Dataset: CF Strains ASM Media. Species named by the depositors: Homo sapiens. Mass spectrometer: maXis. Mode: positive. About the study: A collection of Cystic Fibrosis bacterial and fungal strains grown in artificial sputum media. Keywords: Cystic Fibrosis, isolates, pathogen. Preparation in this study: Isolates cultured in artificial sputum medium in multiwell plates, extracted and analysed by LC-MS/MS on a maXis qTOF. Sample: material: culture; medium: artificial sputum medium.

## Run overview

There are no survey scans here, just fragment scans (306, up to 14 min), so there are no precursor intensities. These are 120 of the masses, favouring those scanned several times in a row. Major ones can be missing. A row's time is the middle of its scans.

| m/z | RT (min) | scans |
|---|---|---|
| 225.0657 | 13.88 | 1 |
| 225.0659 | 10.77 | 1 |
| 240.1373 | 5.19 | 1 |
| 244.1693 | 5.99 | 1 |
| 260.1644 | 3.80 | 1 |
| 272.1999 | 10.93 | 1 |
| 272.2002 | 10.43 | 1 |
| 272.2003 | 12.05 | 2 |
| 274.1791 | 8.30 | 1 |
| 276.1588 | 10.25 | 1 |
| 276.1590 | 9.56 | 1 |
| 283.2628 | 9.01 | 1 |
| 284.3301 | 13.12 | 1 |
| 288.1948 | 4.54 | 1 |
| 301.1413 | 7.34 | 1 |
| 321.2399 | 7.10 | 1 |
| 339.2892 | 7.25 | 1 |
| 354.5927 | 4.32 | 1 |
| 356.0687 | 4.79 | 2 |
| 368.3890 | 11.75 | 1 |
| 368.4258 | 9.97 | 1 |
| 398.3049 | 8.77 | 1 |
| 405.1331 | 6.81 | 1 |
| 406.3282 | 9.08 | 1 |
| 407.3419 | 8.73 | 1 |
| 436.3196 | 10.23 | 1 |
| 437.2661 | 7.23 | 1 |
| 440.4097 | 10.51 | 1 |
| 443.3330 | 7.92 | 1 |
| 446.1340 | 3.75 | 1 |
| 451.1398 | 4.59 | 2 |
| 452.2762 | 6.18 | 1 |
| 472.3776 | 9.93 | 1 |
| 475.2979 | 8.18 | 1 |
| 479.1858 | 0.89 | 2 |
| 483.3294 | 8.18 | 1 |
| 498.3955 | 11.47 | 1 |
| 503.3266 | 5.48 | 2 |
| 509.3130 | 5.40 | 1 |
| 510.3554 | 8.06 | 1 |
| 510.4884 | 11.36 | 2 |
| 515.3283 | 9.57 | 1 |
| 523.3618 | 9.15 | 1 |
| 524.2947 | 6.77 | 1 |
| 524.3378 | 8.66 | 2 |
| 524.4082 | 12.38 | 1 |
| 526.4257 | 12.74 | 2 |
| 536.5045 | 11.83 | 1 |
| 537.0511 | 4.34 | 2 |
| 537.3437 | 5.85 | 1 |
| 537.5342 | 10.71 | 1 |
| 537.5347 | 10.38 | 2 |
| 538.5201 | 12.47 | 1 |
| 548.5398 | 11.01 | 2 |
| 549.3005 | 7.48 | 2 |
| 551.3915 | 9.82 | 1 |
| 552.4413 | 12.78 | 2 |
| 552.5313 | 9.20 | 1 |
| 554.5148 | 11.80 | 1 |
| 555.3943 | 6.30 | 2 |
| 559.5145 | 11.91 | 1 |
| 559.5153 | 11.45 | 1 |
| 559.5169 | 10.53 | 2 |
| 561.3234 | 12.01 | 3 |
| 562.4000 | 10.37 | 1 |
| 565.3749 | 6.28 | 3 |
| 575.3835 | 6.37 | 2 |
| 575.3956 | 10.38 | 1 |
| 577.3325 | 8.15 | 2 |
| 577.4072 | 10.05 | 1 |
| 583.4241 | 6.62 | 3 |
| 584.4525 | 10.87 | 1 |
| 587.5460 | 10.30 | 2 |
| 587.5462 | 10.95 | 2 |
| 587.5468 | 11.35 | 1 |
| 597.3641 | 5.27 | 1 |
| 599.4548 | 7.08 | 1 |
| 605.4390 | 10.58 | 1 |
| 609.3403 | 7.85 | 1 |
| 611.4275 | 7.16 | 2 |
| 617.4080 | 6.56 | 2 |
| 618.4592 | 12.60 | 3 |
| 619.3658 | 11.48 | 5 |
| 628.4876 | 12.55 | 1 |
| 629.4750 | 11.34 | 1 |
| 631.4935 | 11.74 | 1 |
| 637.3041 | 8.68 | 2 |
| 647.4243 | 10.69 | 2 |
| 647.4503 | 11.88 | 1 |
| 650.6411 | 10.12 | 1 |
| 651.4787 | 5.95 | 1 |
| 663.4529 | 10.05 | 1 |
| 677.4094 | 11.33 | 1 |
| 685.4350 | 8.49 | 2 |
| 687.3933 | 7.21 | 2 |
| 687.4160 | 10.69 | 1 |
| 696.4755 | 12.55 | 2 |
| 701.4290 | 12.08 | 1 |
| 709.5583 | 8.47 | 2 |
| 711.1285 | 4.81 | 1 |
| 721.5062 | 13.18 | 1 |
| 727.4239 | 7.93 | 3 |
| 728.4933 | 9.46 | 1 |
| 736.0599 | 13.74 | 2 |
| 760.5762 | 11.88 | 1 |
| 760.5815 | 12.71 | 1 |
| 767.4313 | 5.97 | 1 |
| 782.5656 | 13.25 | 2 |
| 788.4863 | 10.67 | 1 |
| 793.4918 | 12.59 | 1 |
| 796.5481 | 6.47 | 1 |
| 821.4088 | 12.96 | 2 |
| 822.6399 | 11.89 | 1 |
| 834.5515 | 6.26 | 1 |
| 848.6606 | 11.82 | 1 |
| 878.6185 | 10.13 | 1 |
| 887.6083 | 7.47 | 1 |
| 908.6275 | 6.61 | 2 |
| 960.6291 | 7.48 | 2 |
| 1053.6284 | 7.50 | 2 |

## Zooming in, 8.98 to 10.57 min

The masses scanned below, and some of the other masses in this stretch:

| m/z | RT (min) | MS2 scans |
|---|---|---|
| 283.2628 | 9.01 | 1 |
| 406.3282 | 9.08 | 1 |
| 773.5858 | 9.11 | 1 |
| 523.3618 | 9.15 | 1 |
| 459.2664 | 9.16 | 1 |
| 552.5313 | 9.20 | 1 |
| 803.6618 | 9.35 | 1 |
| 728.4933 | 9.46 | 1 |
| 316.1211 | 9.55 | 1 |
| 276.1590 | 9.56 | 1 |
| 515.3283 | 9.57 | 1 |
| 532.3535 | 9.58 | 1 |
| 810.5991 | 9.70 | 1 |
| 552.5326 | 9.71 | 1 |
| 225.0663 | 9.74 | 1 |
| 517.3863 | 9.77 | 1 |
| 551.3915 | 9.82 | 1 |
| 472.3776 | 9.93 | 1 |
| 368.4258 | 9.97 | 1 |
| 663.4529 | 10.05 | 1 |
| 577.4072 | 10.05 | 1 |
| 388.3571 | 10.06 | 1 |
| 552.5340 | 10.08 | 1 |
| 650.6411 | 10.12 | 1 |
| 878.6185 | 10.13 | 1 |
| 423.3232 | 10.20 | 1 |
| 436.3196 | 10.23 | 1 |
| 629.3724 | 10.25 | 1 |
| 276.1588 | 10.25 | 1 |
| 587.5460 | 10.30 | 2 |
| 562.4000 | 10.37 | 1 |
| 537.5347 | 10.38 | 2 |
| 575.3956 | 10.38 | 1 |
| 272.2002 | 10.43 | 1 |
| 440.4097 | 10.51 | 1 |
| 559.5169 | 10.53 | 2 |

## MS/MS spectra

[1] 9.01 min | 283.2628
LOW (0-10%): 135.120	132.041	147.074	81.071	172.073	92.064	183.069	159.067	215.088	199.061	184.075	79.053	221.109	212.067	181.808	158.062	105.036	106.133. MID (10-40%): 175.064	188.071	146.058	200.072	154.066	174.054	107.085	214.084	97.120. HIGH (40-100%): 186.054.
Tentative composition C18H35O2+. Much of the strong signal is not assigned to this ion.

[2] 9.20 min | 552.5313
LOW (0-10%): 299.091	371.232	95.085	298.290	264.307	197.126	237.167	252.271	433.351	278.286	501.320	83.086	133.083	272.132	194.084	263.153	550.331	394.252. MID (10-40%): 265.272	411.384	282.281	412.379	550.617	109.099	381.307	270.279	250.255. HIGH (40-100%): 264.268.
A weak lead: Cer 35:1;O2, C35H69NO3, [M+H]+. (p = 0.61).
Fragment ions:
83.086 C6H11+
95.085 C7H11+
264.268 C18H34N+
270.279 C17H36NO+
278.286 C19H36N+
282.281 C18H36NO+
411.384 C26H51O3+
412.379 C25H50NO3+

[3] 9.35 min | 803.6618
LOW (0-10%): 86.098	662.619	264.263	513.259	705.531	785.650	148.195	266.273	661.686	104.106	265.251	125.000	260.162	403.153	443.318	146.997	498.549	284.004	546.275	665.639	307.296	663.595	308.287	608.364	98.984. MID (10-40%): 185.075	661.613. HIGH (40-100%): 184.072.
Tentative composition C45H92N2O7P+. (p = 0.74).
Fragment ions:
184.072 C5H15NO4P+
662.619 C39H85NO4P+
785.650 C45H90N2O6P+

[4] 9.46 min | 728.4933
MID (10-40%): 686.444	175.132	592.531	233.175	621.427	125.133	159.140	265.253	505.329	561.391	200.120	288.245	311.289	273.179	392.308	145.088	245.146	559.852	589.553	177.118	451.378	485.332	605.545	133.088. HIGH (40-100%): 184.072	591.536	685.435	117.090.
Neutral losses: C3H6 to 686.444. Small ions: 125.133 C9H17+.

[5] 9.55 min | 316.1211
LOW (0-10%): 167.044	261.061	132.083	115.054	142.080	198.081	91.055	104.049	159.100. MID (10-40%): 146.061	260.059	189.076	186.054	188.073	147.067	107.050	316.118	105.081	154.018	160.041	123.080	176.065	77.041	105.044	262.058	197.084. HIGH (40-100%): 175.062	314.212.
Neutral losses: C4H8 to 260.059. Small ions: 91.055 C7H7+.

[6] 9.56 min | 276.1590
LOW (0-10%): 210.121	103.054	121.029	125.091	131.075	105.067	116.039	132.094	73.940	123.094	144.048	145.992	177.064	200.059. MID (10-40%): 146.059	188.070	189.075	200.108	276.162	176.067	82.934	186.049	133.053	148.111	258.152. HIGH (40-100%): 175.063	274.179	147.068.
Ion C16H22NO3+, likely [M+H]+ of C16H21NO3; structure open. (p = 0.89).
Fragment ions:
103.054 C8H7+
121.029 C7H5O2+
146.059 C9H8NO+
188.070 C11H10NO2+
200.108 C13H14NO+
276.162 C16H22NO3+ (precursor)

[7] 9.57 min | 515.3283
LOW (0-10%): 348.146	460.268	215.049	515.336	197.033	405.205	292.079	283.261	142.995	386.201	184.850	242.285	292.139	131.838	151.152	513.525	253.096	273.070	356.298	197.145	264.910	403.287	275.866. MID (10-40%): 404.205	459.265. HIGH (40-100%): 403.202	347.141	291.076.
Ion C31H48O4P+, likely [M+H]+ of C31H47O4P; structure open. (p = 0.86).
Fragment ions:
291.076 C15H16O4P+
347.141 C19H24O4P+
403.202 C23H32O4P+
459.265 C27H40O4P+
Candidates for C31H47O4P [M+H]+, with the chance of each:
CC(=O)CP(=O)(Oc1ccc(C(C)(C)C)cc1C(C)(C)C)Oc1ccc(C(C)(C)C)cc1C(C)(C)C (in silico) (6%)
CC(C)(C)c1cc2c(c(C(C)(C)C)c1)OP(=O)(O)Oc1c(cc(C(C)(C)C)cc1C(C)(C)C)CCC2 (6%)
something else (88%)

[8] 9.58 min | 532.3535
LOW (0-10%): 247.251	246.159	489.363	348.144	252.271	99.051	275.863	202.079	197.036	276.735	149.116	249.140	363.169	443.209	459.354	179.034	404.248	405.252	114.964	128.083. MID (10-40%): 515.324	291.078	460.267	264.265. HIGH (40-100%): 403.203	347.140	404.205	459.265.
Appears at about the same time as scan 7, and the two masses fit one molecule, C31H47O4P, as [M+H]+ there and [M+NH4]+ here. From this scan alone: Tentative composition C33H46N3O3+. This scan alone may not settle the call. (p = 0.89).
Fragment ions:
149.116 C7H17O3+
246.159 C14H20N3O+
249.140 C17H17N2+
347.140 C21H19N2O3+
363.169 C22H23N2O3+
403.203 C25H27N2O3+
405.252 C26H33N2O2+
459.265 C29H35N2O3+
515.324 C33H43N2O3+

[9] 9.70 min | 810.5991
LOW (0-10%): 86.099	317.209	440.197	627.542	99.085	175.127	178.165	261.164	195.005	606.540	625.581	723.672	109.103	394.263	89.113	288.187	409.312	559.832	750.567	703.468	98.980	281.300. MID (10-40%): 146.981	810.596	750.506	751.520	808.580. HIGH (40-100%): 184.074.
Probably PC 38:4, C46H84NO8P, as [M+H]+. (p = 0.81).
Fragment ions:
195.005 C5H8O6P+
317.209 C20H29O3+
409.312 C28H41O2+
810.596 C46H85NO8P+ (precursor)

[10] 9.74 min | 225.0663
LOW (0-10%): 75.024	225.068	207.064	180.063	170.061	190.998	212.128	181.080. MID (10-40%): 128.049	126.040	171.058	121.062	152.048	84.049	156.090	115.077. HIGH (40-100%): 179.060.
Tentatively phenazine-1-carboxylic acid, O=C(O)c1cccc2nc3ccccc3nc12 or a related isomer (C13H8N2O2, [M+H]+). (p = 0.67).
Fragment ions:
128.049 C9H6N+
170.061 C11H8NO+
179.060 C12H7N2+
225.068 C13H9N2O2+ (precursor)
Candidates for C13H8N2O2 [M+H]+, with the chance of each:
phenazine-1-carboxylic acid, O=C(O)c1cccc2nc3ccccc3nc12 (44%)
something else (56%)

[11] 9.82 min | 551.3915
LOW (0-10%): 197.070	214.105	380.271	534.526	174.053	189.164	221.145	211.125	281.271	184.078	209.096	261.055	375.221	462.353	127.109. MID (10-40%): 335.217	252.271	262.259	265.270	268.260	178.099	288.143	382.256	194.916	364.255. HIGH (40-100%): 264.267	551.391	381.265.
No confident match or formula.

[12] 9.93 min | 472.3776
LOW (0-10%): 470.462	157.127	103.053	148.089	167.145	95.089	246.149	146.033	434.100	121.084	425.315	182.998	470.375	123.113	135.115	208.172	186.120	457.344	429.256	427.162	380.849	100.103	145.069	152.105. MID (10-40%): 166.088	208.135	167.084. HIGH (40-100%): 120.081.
Tentative composition C30H50NO3+. This scan alone may not settle the call. (p = 0.83).
Fragment ions:
103.053 C8H7+
120.081 C8H10N+
167.084 C13H11+
167.145 C11H19O+
246.149 C15H20NO2+

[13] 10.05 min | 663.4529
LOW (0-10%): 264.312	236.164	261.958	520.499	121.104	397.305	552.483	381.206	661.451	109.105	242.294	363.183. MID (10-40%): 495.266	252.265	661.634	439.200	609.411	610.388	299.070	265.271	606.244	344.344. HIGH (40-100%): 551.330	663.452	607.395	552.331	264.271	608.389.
Ion C42H64O4P+, likely [M+H]+ of C42H63O4P; structure open. (p = 0.81). Class: Organic phosphoric acids and derivatives.
Fragment ions:
439.200 C26H32O4P+
495.266 C30H40O4P+
551.330 C34H48O4P+
607.395 C38H56O4P+
609.411 C38H58O4P+
663.452 C42H64O4P+ (precursor)
Candidates for C42H63O4P [M+H]+, with the chance of each:
Tris(2,4-di-tert-butylphenyl)phosphate, CC(C)(C)c1ccc(OP(=O)(Oc2ccc(C(C)(C)C)cc2C(C)(C)C)Oc2ccc(C(C)(C)C)cc2C(C)(C)C)c(C(C)(C)C)c1 (40%)
tris(2,6-ditert-butylphenyl) phosphate, CC(C)(C)c1cccc(C(C)(C)C)c1OP(=O)(Oc1c(C(C)(C)C)cccc1C(C)(C)C)Oc1c(C(C)(C)C)cccc1C(C)(C)C (4%)
something else (56%)

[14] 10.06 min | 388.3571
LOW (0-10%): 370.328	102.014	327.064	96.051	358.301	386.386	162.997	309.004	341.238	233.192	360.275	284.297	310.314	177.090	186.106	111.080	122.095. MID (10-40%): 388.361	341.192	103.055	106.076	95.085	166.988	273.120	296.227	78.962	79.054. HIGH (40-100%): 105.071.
Tentative composition C26H46NO+. Much of the strong signal is not assigned to this ion.

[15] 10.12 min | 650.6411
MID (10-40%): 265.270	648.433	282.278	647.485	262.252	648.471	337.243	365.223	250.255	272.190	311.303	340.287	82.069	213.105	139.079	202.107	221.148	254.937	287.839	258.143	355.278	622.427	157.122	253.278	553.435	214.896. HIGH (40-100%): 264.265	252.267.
Tentative composition C42H84NO3+. Much of the strong signal is not assigned to this ion.

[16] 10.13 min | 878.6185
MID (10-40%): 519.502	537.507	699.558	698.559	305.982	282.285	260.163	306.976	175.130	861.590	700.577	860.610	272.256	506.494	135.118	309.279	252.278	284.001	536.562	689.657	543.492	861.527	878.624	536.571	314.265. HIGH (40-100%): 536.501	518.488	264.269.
Neutral losses: NH3 to 861.590, H2O to 860.610, C6H12O6 to 698.559. Small ions: 135.118 C10H15+.

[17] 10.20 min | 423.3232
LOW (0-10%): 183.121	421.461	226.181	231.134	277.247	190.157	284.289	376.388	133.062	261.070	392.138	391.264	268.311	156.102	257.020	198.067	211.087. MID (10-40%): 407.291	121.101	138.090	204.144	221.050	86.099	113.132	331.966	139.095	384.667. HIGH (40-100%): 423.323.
Tentative composition C29H43O2+. This scan alone may not settle the call.

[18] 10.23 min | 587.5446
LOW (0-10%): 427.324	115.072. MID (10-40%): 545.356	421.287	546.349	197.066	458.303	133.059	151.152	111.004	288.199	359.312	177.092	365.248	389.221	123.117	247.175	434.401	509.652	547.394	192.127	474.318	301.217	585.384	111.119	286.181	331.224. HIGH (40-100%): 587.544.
Tentative composition C36H72N2NaO2+. This ion alone may not settle the call. Much of the strong signal is not assigned to this ion.

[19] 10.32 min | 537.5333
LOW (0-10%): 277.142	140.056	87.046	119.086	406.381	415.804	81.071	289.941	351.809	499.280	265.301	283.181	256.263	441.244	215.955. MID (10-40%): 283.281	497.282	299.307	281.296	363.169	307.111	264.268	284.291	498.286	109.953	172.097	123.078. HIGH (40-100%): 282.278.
Tentative composition C34H69N2O2+. This scan alone may not settle the call. (p = 0.77).
Fragment ions:
81.071 C6H9+
119.086 C9H11+
256.263 C16H34NO+
264.268 C18H34N+
281.296 C18H37N2+
282.278 C18H36NO+
299.307 C18H39N2O+
Candidates for C34H68N2O2 [M+H]+, with the chance of each:
N-[2-(hexadecanoylamino)ethyl]hexadecanamide, CCCCCCCCCCCCCCCC(=O)NCCNC(=O)CCCCCCCCCCCCCCC (21%)
2-hexyl-N-[2-(2-hexyldecanoylamino)ethyl]decanamide, CCCCCCCCC(CCCCCC)C(=O)NCCNC(=O)C(CCCCCC)CCCCCCCC (3%)
something else (76%)

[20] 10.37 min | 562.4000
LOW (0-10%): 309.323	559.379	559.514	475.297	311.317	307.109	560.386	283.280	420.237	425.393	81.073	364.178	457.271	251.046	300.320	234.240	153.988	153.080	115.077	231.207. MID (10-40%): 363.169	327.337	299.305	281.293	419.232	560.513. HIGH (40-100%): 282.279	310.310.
Tentative composition C33H57NO4P+. (p = 0.52).
Fragment ions:
251.046 C12H12O4P+
282.279 C18H36NO+
307.109 C16H20O4P+
310.310 C20H40NO+
363.169 C20H28O4P+
419.232 C24H36O4P+
475.297 C28H44O4P+
Candidates for C33H53O4P [M+NH4]+, with the chance of each:
bis(2,4-ditert-butylphenyl) pentyl phosphate, CCCCCOP(=O)(Oc1ccc(C(C)(C)C)cc1C(C)(C)C)Oc1ccc(C(C)(C)C)cc1C(C)(C)C (12%)
something else (88%)

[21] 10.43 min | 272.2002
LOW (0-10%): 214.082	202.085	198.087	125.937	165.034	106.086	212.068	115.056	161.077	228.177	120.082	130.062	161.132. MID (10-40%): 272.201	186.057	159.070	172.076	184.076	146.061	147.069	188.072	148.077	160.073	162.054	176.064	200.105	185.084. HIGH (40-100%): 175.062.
Small ions: 120.082 C8H10N+.

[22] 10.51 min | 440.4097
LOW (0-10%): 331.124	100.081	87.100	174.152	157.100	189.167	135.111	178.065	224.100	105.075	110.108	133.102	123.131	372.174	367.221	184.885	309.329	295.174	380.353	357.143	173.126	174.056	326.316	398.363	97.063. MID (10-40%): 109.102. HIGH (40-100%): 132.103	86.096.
Ion C27H54NO3+, likely [M+H]+ of C27H53NO3; structure open. (p = 0.87). Class: Carboxylic acids and derivatives.
Fragment ions:
86.096 C5H12N+
109.102 C8H13+
132.103 C6H14NO2+
133.102 C10H13+
157.100 C12H13+
380.353 C24H46NO2+
398.363 C24H48NO3+
Candidates for C27H53NO3 [M+H]+, with the chance of each:
2-(henicosanoylamino)-4-methylpentanoic acid, CCCCCCCCCCCCCCCCCCCCC(=O)NC(CC(C)C)C(=O)O (in silico) (10%)
something else (90%)

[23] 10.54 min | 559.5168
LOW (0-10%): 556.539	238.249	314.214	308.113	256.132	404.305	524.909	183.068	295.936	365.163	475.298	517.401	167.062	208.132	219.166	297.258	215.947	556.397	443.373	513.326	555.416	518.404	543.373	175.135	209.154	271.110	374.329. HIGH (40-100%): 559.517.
Ion formula C34H68N2NaO2+; adduct and structure open. This ion alone may not settle the call.

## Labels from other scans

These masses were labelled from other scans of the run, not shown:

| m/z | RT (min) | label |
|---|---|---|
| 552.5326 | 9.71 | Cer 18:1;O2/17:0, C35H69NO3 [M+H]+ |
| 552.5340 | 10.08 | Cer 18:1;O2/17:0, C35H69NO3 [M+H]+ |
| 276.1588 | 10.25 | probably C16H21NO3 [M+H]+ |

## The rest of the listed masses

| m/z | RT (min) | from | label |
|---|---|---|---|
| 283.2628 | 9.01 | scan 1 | tentatively C18H35O2+ (the spectrum may be mixed) |
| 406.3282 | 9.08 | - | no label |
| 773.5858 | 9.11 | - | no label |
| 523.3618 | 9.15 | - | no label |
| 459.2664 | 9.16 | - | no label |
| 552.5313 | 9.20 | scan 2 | tentatively Cer 35:1;O2, C35H69NO3 [M+H]+ |
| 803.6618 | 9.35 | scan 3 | tentatively C45H92N2O7P+ |
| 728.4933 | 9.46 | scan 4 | no label |
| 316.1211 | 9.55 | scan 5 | no label |
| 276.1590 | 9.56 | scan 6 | probably C16H21NO3 [M+H]+ |
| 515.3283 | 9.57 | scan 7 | probably C31H47O4P [M+H]+ |
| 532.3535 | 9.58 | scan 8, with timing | tentatively C33H46N3O3+, though it may just be [M+NH4]+ of the molecule that gives 515.3283 (C31H47O4P) |
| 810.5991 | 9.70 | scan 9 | likely PC 38:4, C46H84NO8P [M+H]+ |
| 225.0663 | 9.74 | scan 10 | tentatively phenazine-1-carboxylic acid or an isomer, C13H8N2O2 [M+H]+ |
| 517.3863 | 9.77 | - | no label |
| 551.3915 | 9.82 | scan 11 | no label |
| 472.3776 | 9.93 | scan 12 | tentatively C30H50NO3+ |
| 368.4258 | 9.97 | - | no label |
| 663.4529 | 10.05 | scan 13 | probably C42H63O4P [M+H]+ |
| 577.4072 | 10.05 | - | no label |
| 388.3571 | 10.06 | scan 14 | tentatively C26H46NO+ (the spectrum may be mixed) |
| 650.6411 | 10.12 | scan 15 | tentatively C42H84NO3+ (the spectrum may be mixed) |
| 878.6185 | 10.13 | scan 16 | no label |
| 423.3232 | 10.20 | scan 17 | tentatively C29H43O2+ |
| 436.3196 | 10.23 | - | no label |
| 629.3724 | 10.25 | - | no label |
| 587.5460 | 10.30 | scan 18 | tentatively C36H72N2NaO2+ (the spectrum may be mixed) |
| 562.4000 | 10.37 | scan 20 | tentatively C33H57NO4P+ |
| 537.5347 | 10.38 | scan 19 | tentatively C34H69N2O2+ |
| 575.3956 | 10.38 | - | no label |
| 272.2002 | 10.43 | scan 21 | no label |
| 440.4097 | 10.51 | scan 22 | probably C27H53NO3 [M+H]+ |
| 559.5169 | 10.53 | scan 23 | probably C34H68N2NaO2+ |